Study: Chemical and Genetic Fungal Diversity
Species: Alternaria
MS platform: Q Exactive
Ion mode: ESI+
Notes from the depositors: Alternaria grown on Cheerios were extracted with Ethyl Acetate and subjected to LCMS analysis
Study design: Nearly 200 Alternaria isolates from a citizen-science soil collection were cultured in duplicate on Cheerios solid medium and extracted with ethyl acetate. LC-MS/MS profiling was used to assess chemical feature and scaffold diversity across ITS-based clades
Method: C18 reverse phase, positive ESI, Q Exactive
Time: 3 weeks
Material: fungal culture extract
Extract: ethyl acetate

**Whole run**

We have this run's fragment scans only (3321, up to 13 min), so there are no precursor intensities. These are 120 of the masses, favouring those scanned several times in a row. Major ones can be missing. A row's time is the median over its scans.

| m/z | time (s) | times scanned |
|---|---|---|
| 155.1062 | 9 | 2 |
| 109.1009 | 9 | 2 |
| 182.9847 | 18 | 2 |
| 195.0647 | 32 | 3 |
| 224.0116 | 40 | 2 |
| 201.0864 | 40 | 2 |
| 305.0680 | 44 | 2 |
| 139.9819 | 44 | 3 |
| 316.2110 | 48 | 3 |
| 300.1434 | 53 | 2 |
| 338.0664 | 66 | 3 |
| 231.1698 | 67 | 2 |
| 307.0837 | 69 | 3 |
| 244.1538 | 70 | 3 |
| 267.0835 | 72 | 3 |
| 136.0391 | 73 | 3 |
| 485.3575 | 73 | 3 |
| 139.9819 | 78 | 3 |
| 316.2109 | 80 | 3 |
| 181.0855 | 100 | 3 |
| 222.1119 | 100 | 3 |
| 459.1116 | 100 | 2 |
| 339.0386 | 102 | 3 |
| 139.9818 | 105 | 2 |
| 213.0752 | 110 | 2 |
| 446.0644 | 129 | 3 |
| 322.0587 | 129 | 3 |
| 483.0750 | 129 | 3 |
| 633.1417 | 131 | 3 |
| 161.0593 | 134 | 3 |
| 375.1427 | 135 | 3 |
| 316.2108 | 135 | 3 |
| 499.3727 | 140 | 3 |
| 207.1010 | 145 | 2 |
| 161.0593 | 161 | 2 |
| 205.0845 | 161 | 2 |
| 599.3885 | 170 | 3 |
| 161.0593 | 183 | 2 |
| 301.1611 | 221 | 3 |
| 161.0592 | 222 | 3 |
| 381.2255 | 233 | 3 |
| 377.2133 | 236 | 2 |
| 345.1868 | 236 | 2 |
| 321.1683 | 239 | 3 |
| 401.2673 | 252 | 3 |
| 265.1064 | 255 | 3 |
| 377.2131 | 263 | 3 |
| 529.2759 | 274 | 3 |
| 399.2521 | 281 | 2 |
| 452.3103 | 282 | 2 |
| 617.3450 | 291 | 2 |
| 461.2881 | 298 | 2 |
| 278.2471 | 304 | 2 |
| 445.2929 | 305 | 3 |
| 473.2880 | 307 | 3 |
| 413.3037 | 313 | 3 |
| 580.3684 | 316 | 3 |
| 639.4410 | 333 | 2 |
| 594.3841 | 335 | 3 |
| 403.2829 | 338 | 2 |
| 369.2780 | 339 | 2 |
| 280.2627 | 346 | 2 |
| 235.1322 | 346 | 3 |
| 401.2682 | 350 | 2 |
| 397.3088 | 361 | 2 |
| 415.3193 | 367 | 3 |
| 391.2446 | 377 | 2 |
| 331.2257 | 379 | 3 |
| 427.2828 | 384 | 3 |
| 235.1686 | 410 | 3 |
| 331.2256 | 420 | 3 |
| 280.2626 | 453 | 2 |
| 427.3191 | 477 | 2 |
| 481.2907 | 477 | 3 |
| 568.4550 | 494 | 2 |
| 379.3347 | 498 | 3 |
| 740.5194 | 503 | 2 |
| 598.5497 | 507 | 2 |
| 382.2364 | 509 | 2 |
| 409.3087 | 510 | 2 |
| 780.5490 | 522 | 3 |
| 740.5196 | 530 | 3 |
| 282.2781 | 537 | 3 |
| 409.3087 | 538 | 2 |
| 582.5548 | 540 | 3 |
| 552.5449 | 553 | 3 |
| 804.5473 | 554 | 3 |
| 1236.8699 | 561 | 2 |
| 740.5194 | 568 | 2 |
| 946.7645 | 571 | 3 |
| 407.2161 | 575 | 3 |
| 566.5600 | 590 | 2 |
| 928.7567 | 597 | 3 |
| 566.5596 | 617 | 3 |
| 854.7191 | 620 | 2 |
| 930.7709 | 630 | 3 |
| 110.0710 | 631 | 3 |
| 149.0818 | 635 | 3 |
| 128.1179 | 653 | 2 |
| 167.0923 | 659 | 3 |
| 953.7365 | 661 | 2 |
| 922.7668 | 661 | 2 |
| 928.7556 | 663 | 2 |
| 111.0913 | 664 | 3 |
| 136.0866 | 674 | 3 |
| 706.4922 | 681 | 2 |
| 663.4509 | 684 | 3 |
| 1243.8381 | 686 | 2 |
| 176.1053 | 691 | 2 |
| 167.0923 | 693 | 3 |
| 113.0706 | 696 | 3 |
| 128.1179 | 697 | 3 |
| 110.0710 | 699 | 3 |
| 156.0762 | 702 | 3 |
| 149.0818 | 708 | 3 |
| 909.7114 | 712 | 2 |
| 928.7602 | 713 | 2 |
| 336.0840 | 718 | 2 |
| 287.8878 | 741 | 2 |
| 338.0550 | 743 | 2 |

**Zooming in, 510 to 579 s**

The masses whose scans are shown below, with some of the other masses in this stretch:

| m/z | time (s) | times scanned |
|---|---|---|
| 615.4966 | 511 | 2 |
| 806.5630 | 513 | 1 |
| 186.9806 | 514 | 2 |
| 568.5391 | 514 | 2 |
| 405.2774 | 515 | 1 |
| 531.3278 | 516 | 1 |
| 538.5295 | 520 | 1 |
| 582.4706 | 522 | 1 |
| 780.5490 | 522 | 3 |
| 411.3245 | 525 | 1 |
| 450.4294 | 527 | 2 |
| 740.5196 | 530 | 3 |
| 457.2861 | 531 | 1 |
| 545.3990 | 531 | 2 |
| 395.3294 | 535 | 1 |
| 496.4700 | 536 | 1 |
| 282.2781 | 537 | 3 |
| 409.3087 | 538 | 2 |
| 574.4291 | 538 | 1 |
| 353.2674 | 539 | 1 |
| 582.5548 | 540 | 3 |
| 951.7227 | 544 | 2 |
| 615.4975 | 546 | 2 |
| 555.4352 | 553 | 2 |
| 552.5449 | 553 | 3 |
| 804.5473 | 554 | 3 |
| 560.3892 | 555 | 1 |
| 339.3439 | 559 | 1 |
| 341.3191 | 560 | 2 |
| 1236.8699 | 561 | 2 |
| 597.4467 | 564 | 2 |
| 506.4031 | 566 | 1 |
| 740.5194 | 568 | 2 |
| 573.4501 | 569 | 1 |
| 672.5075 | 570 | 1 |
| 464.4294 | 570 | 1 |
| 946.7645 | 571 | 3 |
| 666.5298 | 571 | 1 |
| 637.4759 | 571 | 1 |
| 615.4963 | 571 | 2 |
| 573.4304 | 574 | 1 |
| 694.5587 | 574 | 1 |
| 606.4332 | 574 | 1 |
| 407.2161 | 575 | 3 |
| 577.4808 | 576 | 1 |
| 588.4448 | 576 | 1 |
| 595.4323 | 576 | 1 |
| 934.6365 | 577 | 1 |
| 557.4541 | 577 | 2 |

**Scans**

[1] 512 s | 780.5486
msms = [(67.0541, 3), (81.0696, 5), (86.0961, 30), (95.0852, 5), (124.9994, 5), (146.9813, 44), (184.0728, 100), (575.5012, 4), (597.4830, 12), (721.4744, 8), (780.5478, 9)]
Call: The ion is C42H80NNaO8P+. (p = 0.99). Likely class: Glycerophospholipids.
Peak formulas, by exact mass:
- 81.0696 C6H9+
- 86.0961 C5H12N+
- 95.0852 C7H11+
- 146.9813 C2H5NaO4P+
- 721.4744 C39H71NaO8P+ (loss of C3H9N)
- 780.5478 C42H80NNaO8P+ precursor

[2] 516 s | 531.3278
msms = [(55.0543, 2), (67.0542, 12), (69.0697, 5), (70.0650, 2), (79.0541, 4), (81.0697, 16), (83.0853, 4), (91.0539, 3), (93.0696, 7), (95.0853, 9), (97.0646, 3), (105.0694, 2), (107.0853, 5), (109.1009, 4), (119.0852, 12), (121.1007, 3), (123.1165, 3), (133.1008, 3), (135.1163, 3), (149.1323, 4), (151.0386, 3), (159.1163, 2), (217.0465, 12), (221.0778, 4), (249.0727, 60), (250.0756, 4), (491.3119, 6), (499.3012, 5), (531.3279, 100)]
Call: Ion C29H48NaO7+, likely [M+Na]+ of C29H48O7; structure open. (p = 0.97).
Peak formulas, by exact mass:
- 67.0542 C5H7+
- 69.0697 C5H9+
- 79.0541 C6H7+
- 81.0697 C6H9+
- 83.0853 C6H11+
- 91.0539 C7H7+
- 93.0696 C7H9+
- 95.0853 C7H11+
- 97.0646 C6H9O+
- 107.0853 C8H11+
- 109.1009 C8H13+
- 119.0852 C9H11+
- 123.1165 C9H15+
- 133.1008 C10H13+
- 135.1163 C10H15+
- 149.1323 C11H17+
- 151.0386 C8H7O3+
- 217.0465 C10H10NaO4+
- 221.0778 C10H14NaO4+
- 249.0727 C11H14NaO5+
- 499.3012 C28H44NaO6+ (loss of CH4O)
- 531.3279 C29H48NaO7+ precursor

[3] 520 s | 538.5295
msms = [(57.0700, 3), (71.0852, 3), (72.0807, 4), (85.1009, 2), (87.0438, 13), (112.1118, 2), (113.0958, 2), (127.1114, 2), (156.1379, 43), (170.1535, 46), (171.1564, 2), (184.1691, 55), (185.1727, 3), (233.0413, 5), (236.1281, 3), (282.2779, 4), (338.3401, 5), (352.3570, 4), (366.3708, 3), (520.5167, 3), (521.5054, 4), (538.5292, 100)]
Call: Ion C33H68N3O2+, likely [M+H]+ of C33H67N3O2; structure open. (p = 0.82).
Peak formulas, by exact mass:
- 57.0700 C4H9+
- 71.0852 C5H11+
- 72.0807 C4H10N+
- 87.0438 C4H7O2+
- 112.1118 C7H14N+
- 127.1114 C8H15O+
- 156.1379 C9H18NO+
- 170.1535 C10H20NO+
- 184.1691 C11H22NO+
- 282.2779 C18H36NO+
- 338.3401 C22H44NO+
- 352.3570 C23H46NO+ (loss of C10H22N2O)
- 366.3708 C24H48NO+ (loss of C9H20N2O)
- 520.5167 C33H66N3O+ (loss of H2O)
- 538.5292 C33H68N3O2+ precursor

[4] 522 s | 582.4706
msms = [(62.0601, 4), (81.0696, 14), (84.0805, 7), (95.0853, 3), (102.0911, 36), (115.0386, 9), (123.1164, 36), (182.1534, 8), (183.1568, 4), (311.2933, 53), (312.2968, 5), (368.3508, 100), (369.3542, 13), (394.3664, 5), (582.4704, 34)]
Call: The ion is C34H64NO6+. (p = 0.93).
Peak formulas, by exact mass:
- 62.0601 C2H8NO+
- 81.0696 C6H9+
- 84.0805 C5H10N+
- 102.0911 C5H12NO+
- 115.0386 C5H7O3+
- 123.1164 C9H15+
- 182.1534 C11H20NO+
- 311.2933 C20H39O2+
- 368.3508 C23H46NO2+
- 394.3664 C25H48NO2+ (loss of C9H16O4)
- 582.4704 C34H64NO6+ precursor

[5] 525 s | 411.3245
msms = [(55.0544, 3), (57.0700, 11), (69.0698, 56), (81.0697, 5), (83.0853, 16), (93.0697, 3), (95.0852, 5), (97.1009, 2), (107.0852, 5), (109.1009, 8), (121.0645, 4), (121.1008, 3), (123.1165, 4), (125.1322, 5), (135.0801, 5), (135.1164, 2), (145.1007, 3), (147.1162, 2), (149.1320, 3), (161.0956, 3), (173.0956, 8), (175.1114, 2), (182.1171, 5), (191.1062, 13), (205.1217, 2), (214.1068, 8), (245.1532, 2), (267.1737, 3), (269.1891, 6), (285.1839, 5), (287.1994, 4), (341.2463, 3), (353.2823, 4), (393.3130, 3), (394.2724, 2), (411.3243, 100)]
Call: Ion C28H43O2+, likely [M+H]+ of C28H42O2; structure open. (p = 0.80). Likely class: Steroids and steroid derivatives.
Chance of each structure for C28H42O2 [M+H]+:
- cyathisterone, CC(C)C(C)C=CC(C)C1CCC2C3=CC(=O)C4CC(=O)CCC4(C)C3CCC21C 8%
- CC(C)C(C)C=CC(C)C1CCC2C3=CC=C4CC(O)CCC4(C)C3C(=O)CC21C 4%
- not listed 88%
Peak formulas, by exact mass:
- 55.0544 C4H7+
- 57.0700 C4H9+
- 69.0698 C5H9+
- 81.0697 C6H9+
- 83.0853 C6H11+
- 93.0697 C7H9+
- 95.0852 C7H11+
- 97.1009 C7H13+
- 107.0852 C8H11+
- 109.1009 C8H13+
- 121.0645 C8H9O+
- 123.1165 C9H15+
- 125.1322 C9H17+
- 135.0801 C9H11O+
- 135.1164 C10H15+
- 145.1007 C11H13+
- 149.1320 C11H17+
- 161.0956 C11H13O+
- 173.0956 C12H13O+
- 175.1114 C12H15O+
- 191.1062 C12H15O2+
- 245.1532 C16H21O2+ (loss of C12H22)
- 267.1737 C19H23O+ (loss of C9H20O)
- 269.1891 C19H25O+ (loss of C9H18O)
- 285.1839 C19H25O2+ (loss of C9H18)
- 287.1994 C19H27O2+ (loss of C9H16)
- 341.2463 C23H33O2+ (loss of C5H10)
- 353.2823 C25H37O+ (loss of C3H6O)
- 393.3130 C28H41O+ (loss of H2O)
- 411.3243 C28H43O2+ precursor

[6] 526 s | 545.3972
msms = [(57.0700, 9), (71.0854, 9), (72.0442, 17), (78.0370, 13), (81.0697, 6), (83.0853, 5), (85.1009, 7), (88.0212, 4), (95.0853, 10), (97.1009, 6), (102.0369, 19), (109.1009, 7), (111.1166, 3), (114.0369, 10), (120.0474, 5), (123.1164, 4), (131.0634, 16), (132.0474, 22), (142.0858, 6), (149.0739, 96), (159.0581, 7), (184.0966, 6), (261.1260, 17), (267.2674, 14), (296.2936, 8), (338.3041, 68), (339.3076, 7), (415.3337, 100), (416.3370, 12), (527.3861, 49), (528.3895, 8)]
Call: Ion C29H57N2O5S+, likely [M+H]+ of C29H56N2O5S; structure open. (p = 0.96).
Chance of each structure for C29H56N2O5S [M+H]+:
- CCCCCCCCCCCCCCCCCC(=O)SCCNC(=O)CCNC(=O)C(O)C(C)(C)CO (in silico) 21%
- not listed 79%
Peak formulas, by exact mass:
- 57.0700 C4H9+
- 71.0854 C5H11+
- 72.0442 C3H6NO+
- 78.0370 C2H8NS+
- 81.0697 C6H9+
- 83.0853 C6H11+
- 85.1009 C6H13+
- 95.0853 C7H11+
- 97.1009 C7H13+
- 102.0369 C4H8NS+
- 109.1009 C8H13+
- 114.0369 C5H8NS+
- 120.0474 C4H10NOS+
- 131.0634 C5H11N2S+
- 132.0474 C5H10NOS+
- 142.0858 C7H12NO2+
- 149.0739 C5H13N2OS+
- 159.0581 C6H11N2OS+
- 184.0966 C9H14NO3+
- 267.2674 C18H35O+
- 296.2936 C19H38NO+
- 338.3041 C21H40NO2+
- 415.3337 C23H47N2O2S+ (loss of C6H10O3)
- 527.3861 C29H55N2O4S+ (loss of H2O)

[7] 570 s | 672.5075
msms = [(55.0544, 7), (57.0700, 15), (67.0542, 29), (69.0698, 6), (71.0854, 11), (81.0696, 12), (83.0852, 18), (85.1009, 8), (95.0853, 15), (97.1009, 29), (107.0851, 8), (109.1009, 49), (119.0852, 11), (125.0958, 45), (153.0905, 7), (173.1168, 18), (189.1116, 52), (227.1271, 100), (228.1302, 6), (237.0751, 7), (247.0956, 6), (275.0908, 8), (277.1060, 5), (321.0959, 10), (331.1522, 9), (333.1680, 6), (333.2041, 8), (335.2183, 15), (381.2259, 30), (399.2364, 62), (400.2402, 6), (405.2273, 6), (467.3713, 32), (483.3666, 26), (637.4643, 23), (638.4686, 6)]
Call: By mass alone: 173.1168 C9H17O3+, 125.0958 C8H13O+, 119.0852 C9H11+, 109.1009 C8H13+, 107.0851 C8H11+, 97.1009 C7H13+, 95.0853 C7H11+, 85.1009 C6H13+, 83.0852 C6H11+, 81.0696 C6H9+, 71.0854 C5H11+, 69.0698 C5H9+, 67.0542 C5H7+, 57.0700 C4H9+, 55.0544 C4H7+.

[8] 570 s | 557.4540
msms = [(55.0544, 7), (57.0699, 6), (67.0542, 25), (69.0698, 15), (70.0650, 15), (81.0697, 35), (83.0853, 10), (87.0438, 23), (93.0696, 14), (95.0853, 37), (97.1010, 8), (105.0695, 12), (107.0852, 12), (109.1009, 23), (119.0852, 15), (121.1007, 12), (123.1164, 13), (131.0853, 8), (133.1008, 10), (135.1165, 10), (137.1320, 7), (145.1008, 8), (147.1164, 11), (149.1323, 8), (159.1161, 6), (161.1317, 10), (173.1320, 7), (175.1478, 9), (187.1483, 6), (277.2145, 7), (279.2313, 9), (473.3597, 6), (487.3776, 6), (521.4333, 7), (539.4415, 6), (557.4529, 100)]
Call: Neutral losses: 2 H2O to 521.4333. By mass alone: 173.1320 C13H17+, 161.1317 C12H17+, 159.1161 C12H15+, 149.1323 C11H17+, 147.1164 C11H15+, 145.1008 C11H13+, 137.1320 C10H17+, 135.1165 C10H15+, 133.1008 C10H13+, 131.0853 C10H11+, 123.1164 C9H15+, 119.0852 C9H11+, 109.1009 C8H13+, 107.0852 C8H11+, 105.0695 C8H9+, 97.1010 C7H13+, 95.0853 C7H11+, 93.0696 C7H9+, 87.0438 C4H7O2+, 83.0853 C6H11+, 81.0697 C6H9+, 70.0650 C4H8N+, 69.0698 C5H9+, 67.0542 C5H7+, 57.0699 C4H9+, 55.0544 C4H7+. Often a marker: 70.0650 (proline immonium); isomers are possible.

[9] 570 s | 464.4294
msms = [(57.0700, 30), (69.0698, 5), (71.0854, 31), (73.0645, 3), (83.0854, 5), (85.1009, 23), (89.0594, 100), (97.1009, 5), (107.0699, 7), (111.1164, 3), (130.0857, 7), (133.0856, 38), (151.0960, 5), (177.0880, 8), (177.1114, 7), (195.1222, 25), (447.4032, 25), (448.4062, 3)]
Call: [M+NH4]+ of C26H54O5; a weak lead is 2-[2-[2-(2-octadecoxyethoxy)ethoxy]ethoxy]ethanol, CCCCCCCCCCCCCCCCCCOCCOCCOCCOCCO or something close to it. (p = 0.52). Likely class: Organooxygen compounds.
Chance of each structure for C26H54O5 [M+NH4]+:
- 2-[2-[2-(2-octadecoxyethoxy)ethoxy]ethoxy]ethanol, CCCCCCCCCCCCCCCCCCOCCOCCOCCOCCO 42%
- not listed 58%
Peak formulas, by exact mass:
- 57.0700 C4H9+
- 69.0698 C5H9+
- 71.0854 C5H11+
- 83.0854 C6H11+
- 85.1009 C6H13+
- 97.1009 C7H13+
- 107.0699 C4H11O3+
- 151.0960 C6H15O4+
- 195.1222 C8H19O5+
- 447.4032 C26H55O5+ (loss of NH3)

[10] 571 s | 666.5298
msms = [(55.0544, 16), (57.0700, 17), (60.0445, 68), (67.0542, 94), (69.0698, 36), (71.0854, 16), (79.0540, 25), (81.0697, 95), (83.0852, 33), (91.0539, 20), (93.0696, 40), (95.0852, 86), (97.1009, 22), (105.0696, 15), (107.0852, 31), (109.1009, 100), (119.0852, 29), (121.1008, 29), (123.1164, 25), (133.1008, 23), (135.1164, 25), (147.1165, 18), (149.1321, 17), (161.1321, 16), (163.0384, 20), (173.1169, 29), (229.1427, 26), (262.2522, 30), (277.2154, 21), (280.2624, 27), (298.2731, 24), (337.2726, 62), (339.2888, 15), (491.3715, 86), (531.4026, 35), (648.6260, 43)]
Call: Ion formula probably C39H72NO7+. Another ion of the same compound would help confirm this. (p = 0.62).
Peak formulas, by exact mass:
- 55.0544 C4H7+
- 57.0700 C4H9+
- 67.0542 C5H7+
- 69.0698 C5H9+
- 71.0854 C5H11+
- 79.0540 C6H7+
- 81.0697 C6H9+
- 83.0852 C6H11+
- 91.0539 C7H7+
- 93.0696 C7H9+
- 95.0852 C7H11+
- 97.1009 C7H13+
- 105.0696 C8H9+
- 107.0852 C8H11+
- 109.1009 C8H13+
- 119.0852 C9H11+
- 123.1164 C9H15+
- 133.1008 C10H13+
- 135.1164 C10H15+
- 147.1165 C11H15+
- 149.1321 C11H17+
- 161.1321 C12H17+
- 163.0384 C9H7O3+
- 173.1169 C9H17O3+
- 229.1427 C12H21O4+
- 262.2522 C18H32N+
- 277.2154 C18H29O2+
- 280.2624 C18H34NO+
- 298.2731 C18H36NO2+
- 337.2726 C21H37O3+
- 339.2888 C21H39O3+
- 491.3715 C30H51O5+ (loss of C9H21NO2)

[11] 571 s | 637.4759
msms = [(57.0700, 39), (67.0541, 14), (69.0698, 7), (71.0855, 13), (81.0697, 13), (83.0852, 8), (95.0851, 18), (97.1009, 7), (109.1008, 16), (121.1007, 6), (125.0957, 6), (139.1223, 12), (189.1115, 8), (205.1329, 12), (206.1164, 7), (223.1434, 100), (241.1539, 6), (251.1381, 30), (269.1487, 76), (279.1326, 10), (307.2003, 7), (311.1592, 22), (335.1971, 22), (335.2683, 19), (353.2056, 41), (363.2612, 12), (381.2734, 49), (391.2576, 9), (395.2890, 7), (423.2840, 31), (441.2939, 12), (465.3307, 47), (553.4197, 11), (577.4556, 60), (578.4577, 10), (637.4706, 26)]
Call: Ion formula probably C39H66NaO5+. Another ion of the same compound would help confirm this.

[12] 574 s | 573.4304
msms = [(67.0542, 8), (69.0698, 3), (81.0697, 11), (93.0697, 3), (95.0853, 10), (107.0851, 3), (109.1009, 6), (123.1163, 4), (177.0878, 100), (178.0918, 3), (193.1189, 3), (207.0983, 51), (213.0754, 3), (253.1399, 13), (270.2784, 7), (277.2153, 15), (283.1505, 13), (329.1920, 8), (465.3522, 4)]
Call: By mass alone: 109.1009 C8H13+, 95.0853 C7H11+, 81.0697 C6H9+, 67.0542 C5H7+.

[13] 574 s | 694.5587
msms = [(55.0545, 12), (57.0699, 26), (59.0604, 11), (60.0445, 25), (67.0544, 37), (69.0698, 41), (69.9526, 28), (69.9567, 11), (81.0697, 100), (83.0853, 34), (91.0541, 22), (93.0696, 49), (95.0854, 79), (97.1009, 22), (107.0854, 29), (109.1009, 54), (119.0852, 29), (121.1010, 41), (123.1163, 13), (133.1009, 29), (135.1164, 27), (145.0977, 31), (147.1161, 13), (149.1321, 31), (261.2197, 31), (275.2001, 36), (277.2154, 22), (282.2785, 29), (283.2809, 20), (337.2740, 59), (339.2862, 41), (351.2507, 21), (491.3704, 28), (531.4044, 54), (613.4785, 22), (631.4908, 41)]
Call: Formula candidates: C41H76NO7+, score 0.78. If right, neutral C41H75NO7, [M+H]+. If C41H76NO7+: fragment formulas: 631.4908 C39H67O6+, 491.3704 C30H51O5+, 351.2507 C21H35O4+, 337.2740 C21H37O3+, 282.2785 C18H36NO+, 277.2154 C18H29O2+, 275.2001 C18H27O2+, 261.2197 C18H29O+, 149.1321 C11H17+, 147.1161 C11H15+, 135.1164 C10H15+, 133.1009 C10H13+, 123.1163 C9H15+, 119.0852 C9H11+, 109.1009 C8H13+, 107.0854 C8H11+, 97.1009 C7H13+, 95.0854 C7H11+, 93.0696 C7H9+, 91.0541 C7H7+, 83.0853 C6H11+, 81.0697 C6H9+, 69.0698 C5H9+, 67.0544 C5H7+, 60.0445 C2H6NO+, 57.0699 C4H9+, 55.0545 C4H7+.

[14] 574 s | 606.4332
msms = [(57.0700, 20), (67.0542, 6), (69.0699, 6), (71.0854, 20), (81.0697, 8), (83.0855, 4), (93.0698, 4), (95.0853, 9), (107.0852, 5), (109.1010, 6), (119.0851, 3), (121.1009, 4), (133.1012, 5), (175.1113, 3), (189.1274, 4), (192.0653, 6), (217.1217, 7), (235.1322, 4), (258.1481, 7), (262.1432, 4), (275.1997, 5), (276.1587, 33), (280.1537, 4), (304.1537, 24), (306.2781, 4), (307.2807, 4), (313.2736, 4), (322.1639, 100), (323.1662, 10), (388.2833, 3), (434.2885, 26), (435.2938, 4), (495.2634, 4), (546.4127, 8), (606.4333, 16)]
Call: Formula candidates: C35H60NO7+, score 0.38. By mass alone: 133.1012 C10H13+, 109.1010 C8H13+, 107.0852 C8H11+, 95.0853 C7H11+, 81.0697 C6H9+, 71.0854 C5H11+, 69.0699 C5H9+, 67.0542 C5H7+, 57.0700 C4H9+.

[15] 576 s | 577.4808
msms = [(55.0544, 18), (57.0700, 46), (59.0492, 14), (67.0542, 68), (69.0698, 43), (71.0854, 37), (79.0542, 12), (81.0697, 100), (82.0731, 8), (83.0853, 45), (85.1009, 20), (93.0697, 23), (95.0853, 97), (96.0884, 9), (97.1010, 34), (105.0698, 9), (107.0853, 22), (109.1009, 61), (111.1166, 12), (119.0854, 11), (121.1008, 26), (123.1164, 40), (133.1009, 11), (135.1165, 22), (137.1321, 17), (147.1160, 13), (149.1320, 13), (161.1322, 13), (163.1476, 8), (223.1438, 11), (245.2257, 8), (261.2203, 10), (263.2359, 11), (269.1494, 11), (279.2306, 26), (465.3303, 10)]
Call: Ion formula probably C36H65O5+. (p = 0.90). Likely class: Glycerolipids. This scan alone may not settle the call.
Peak formulas, by exact mass:
- 55.0544 C4H7+
- 57.0700 C4H9+
- 59.0492 C3H7O+
- 67.0542 C5H7+
- 69.0698 C5H9+
- 71.0854 C5H11+
- 79.0542 C6H7+
- 81.0697 C6H9+
- 83.0853 C6H11+
- 85.1009 C6H13+
- 93.0697 C7H9+
- 95.0853 C7H11+
- 97.1010 C7H13+
- 105.0698 C8H9+
- 107.0853 C8H11+
- 109.1009 C8H13+
- 111.1166 C8H15+
- 119.0854 C9H11+
- 123.1164 C9H15+
- 133.1009 C10H13+
- 135.1165 C10H15+
- 137.1321 C10H17+
- 147.1160 C11H15+
- 149.1320 C11H17+
- 161.1322 C12H17+
- 163.1476 C12H19+
- 245.2257 C18H29+
- 261.2203 C18H29O+
- 263.2359 C18H31O+
- 279.2306 C18H31O2+

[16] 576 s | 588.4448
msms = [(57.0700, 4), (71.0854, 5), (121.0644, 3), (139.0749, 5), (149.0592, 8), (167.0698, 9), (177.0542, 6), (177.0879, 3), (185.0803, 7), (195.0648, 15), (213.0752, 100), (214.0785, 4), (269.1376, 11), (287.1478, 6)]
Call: Ion C32H62NO8+, likely [M+NH4]+ of C32H58O8; structure open. (p = 0.88). Likely class: Carboxylic acids and derivatives.
Chance of each structure for C32H58O8 [M+NH4]+:
- tris(2-ethylhexyl) 2-acetyloxypropane-1,2,3-tricarboxylate, CCCCC(CC)COC(=O)CC(CC(=O)OCC(CC)CCCC)(OC(C)=O)C(=O)OCC(CC)CCCC 27%
- not listed 73%
Peak formulas, by exact mass:
- 71.0854 C5H11+
- 139.0749 C8H11O2+
- 149.0592 C9H9O2+
- 167.0698 C9H11O3+
- 177.0542 C10H9O3+
- 185.0803 C9H13O4+
- 195.0648 C10H11O4+
- 213.0752 C10H13O5+
- 269.1376 C14H21O5+
- 287.1478 C14H23O6+

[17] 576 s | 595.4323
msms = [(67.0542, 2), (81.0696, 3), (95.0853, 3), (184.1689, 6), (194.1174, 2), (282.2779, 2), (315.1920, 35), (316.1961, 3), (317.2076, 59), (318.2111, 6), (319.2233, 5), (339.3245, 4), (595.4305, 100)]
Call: Ion formula probably C36H60NaO5+. (p = 0.64).
Peak formulas, by exact mass:
- 81.0696 C6H9+
- 95.0853 C7H11+
- 315.1920 C18H28NaO3+
- 317.2076 C18H30NaO3+
- 319.2233 C18H32NaO3+
- 339.3245 C22H43O2+
- 595.4305 C36H60NaO5+ precursor

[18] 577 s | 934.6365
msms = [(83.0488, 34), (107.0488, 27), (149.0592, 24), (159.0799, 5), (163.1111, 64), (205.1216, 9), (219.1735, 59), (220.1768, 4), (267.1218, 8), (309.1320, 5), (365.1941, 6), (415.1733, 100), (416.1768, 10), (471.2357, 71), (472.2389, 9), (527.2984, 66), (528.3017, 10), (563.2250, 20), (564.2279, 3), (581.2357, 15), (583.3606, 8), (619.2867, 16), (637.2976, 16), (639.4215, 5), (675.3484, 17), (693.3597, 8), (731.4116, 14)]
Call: [M+NH4]+ of C56H84O10, probably CC(C)(C)c1cc(CCC(=O)OCC(CO)(COC(=O)CCc2cc(C(C)(C)C)c(O)c(C(C)(C)C)c2)COC(=O)CCc2cc(C(C)(C)C)c(O)c(C(C)(C)C)c2)cc(C(C)(C)C)c1O. (p = 0.75).
Chance of each structure for C56H84O10 [M+NH4]+:
- CC(C)(C)c1cc(CCC(=O)OCC(CO)(COC(=O)CCc2cc(C(C)(C)C)c(O)c(C(C)(C)C)c2)COC(=O)CCc2cc(C(C)(C)C)c(O)c(C(C)(C)C)c2)cc(C(C)(C)C)c1O 75%
- not listed 25%
Peak formulas, by exact mass:
- 83.0488 C5H7O+
- 107.0488 C7H7O+ hydroxybenzyl
- 149.0592 C9H9O2+
- 159.0799 C11H11O+
- 163.1111 C11H15O+
- 205.1216 C13H17O2+
- 219.1735 C15H23O+ (*Cc1cc(C(C)(C)C)c(O)c(C(C)(C)C)c1)
- 267.1218 C14H19O5+
- 309.1320 C16H21O6+
- 365.1941 C20H29O6+
- 415.1733 C23H27O7+
- 471.2357 C27H35O7+
- 527.2984 C31H43O7+
- 581.2357 C32H37O10+
- 583.3606 C35H51O7+
- 637.2976 C36H45O10+
- 639.4215 C39H59O7+
- 693.3597 C40H53O10+

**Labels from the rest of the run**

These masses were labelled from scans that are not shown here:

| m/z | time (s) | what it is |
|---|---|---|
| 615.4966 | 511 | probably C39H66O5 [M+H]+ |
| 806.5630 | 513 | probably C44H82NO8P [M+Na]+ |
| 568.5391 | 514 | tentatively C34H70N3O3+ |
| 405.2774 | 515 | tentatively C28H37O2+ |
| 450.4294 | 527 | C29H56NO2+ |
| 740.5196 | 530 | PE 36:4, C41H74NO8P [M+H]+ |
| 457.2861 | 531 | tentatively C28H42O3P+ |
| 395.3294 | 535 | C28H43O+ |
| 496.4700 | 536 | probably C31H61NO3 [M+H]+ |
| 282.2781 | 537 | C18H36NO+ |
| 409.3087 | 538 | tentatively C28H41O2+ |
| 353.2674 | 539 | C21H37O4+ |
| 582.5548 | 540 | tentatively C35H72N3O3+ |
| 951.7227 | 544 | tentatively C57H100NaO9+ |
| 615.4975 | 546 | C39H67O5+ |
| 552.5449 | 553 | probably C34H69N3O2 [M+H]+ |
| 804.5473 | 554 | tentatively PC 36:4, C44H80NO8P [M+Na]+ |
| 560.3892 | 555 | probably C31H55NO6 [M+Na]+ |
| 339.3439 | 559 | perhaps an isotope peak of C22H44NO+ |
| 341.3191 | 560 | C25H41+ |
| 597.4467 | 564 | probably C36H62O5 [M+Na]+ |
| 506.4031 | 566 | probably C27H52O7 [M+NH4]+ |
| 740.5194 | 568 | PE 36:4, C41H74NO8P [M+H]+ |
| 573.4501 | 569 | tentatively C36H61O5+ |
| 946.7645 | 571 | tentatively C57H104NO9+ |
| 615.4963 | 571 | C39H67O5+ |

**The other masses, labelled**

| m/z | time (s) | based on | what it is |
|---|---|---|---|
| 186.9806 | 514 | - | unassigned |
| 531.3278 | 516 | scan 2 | probably C29H48O7 [M+Na]+ |
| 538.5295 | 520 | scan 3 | probably C33H67N3O2 [M+H]+ |
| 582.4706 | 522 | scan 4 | C34H64NO6+ |
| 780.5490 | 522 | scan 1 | C42H80NNaO8P+ |
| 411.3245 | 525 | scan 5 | probably C28H42O2 [M+H]+ |
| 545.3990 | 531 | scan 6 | probably C29H56N2O5S [M+H]+ |
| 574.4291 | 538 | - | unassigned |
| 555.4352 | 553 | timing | probably [M+NH4]+ of the molecule that gives 560.3892 (C31H55NO6) |
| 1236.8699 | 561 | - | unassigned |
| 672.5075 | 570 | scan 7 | unassigned |
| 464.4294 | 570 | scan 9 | tentatively 2-[2-[2-(2-octadecoxyethoxy)ethoxy]ethoxy]ethanol or an isomer, C26H54O5 [M+NH4]+, usually a lab contaminant |
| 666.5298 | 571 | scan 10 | tentatively C39H72NO7+ |
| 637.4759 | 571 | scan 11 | tentatively C39H66NaO5+ |
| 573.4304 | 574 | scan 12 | unassigned |
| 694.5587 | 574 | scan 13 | unassigned |
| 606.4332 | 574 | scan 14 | unassigned |
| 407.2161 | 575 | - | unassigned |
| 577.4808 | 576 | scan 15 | tentatively C36H65O5+ |
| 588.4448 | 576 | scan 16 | probably C32H58O8 [M+NH4]+ |
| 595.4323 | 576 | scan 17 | tentatively C36H60NaO5+ |
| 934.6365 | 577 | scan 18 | likely CC(C)(C)c1cc(CCC(=O)OCC(CO)(COC(=O)CCc2cc(C(C)(C)C)c(O)c(C(C)(C)C)c2)COC(=O)CCc2cc(C(C)(C)C)c(O)c(C(C)(C)C)c2)cc(C(C)(C)C)c1O, C56H84O10 [M+NH4]+, usually a lab contaminant |
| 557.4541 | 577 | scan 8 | unassigned |

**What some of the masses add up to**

- At 555 s, 2 masses probably come from one molecule, C31H55NO6: 560.3892 [M+Na]+ and 555.4352 [M+NH4]+.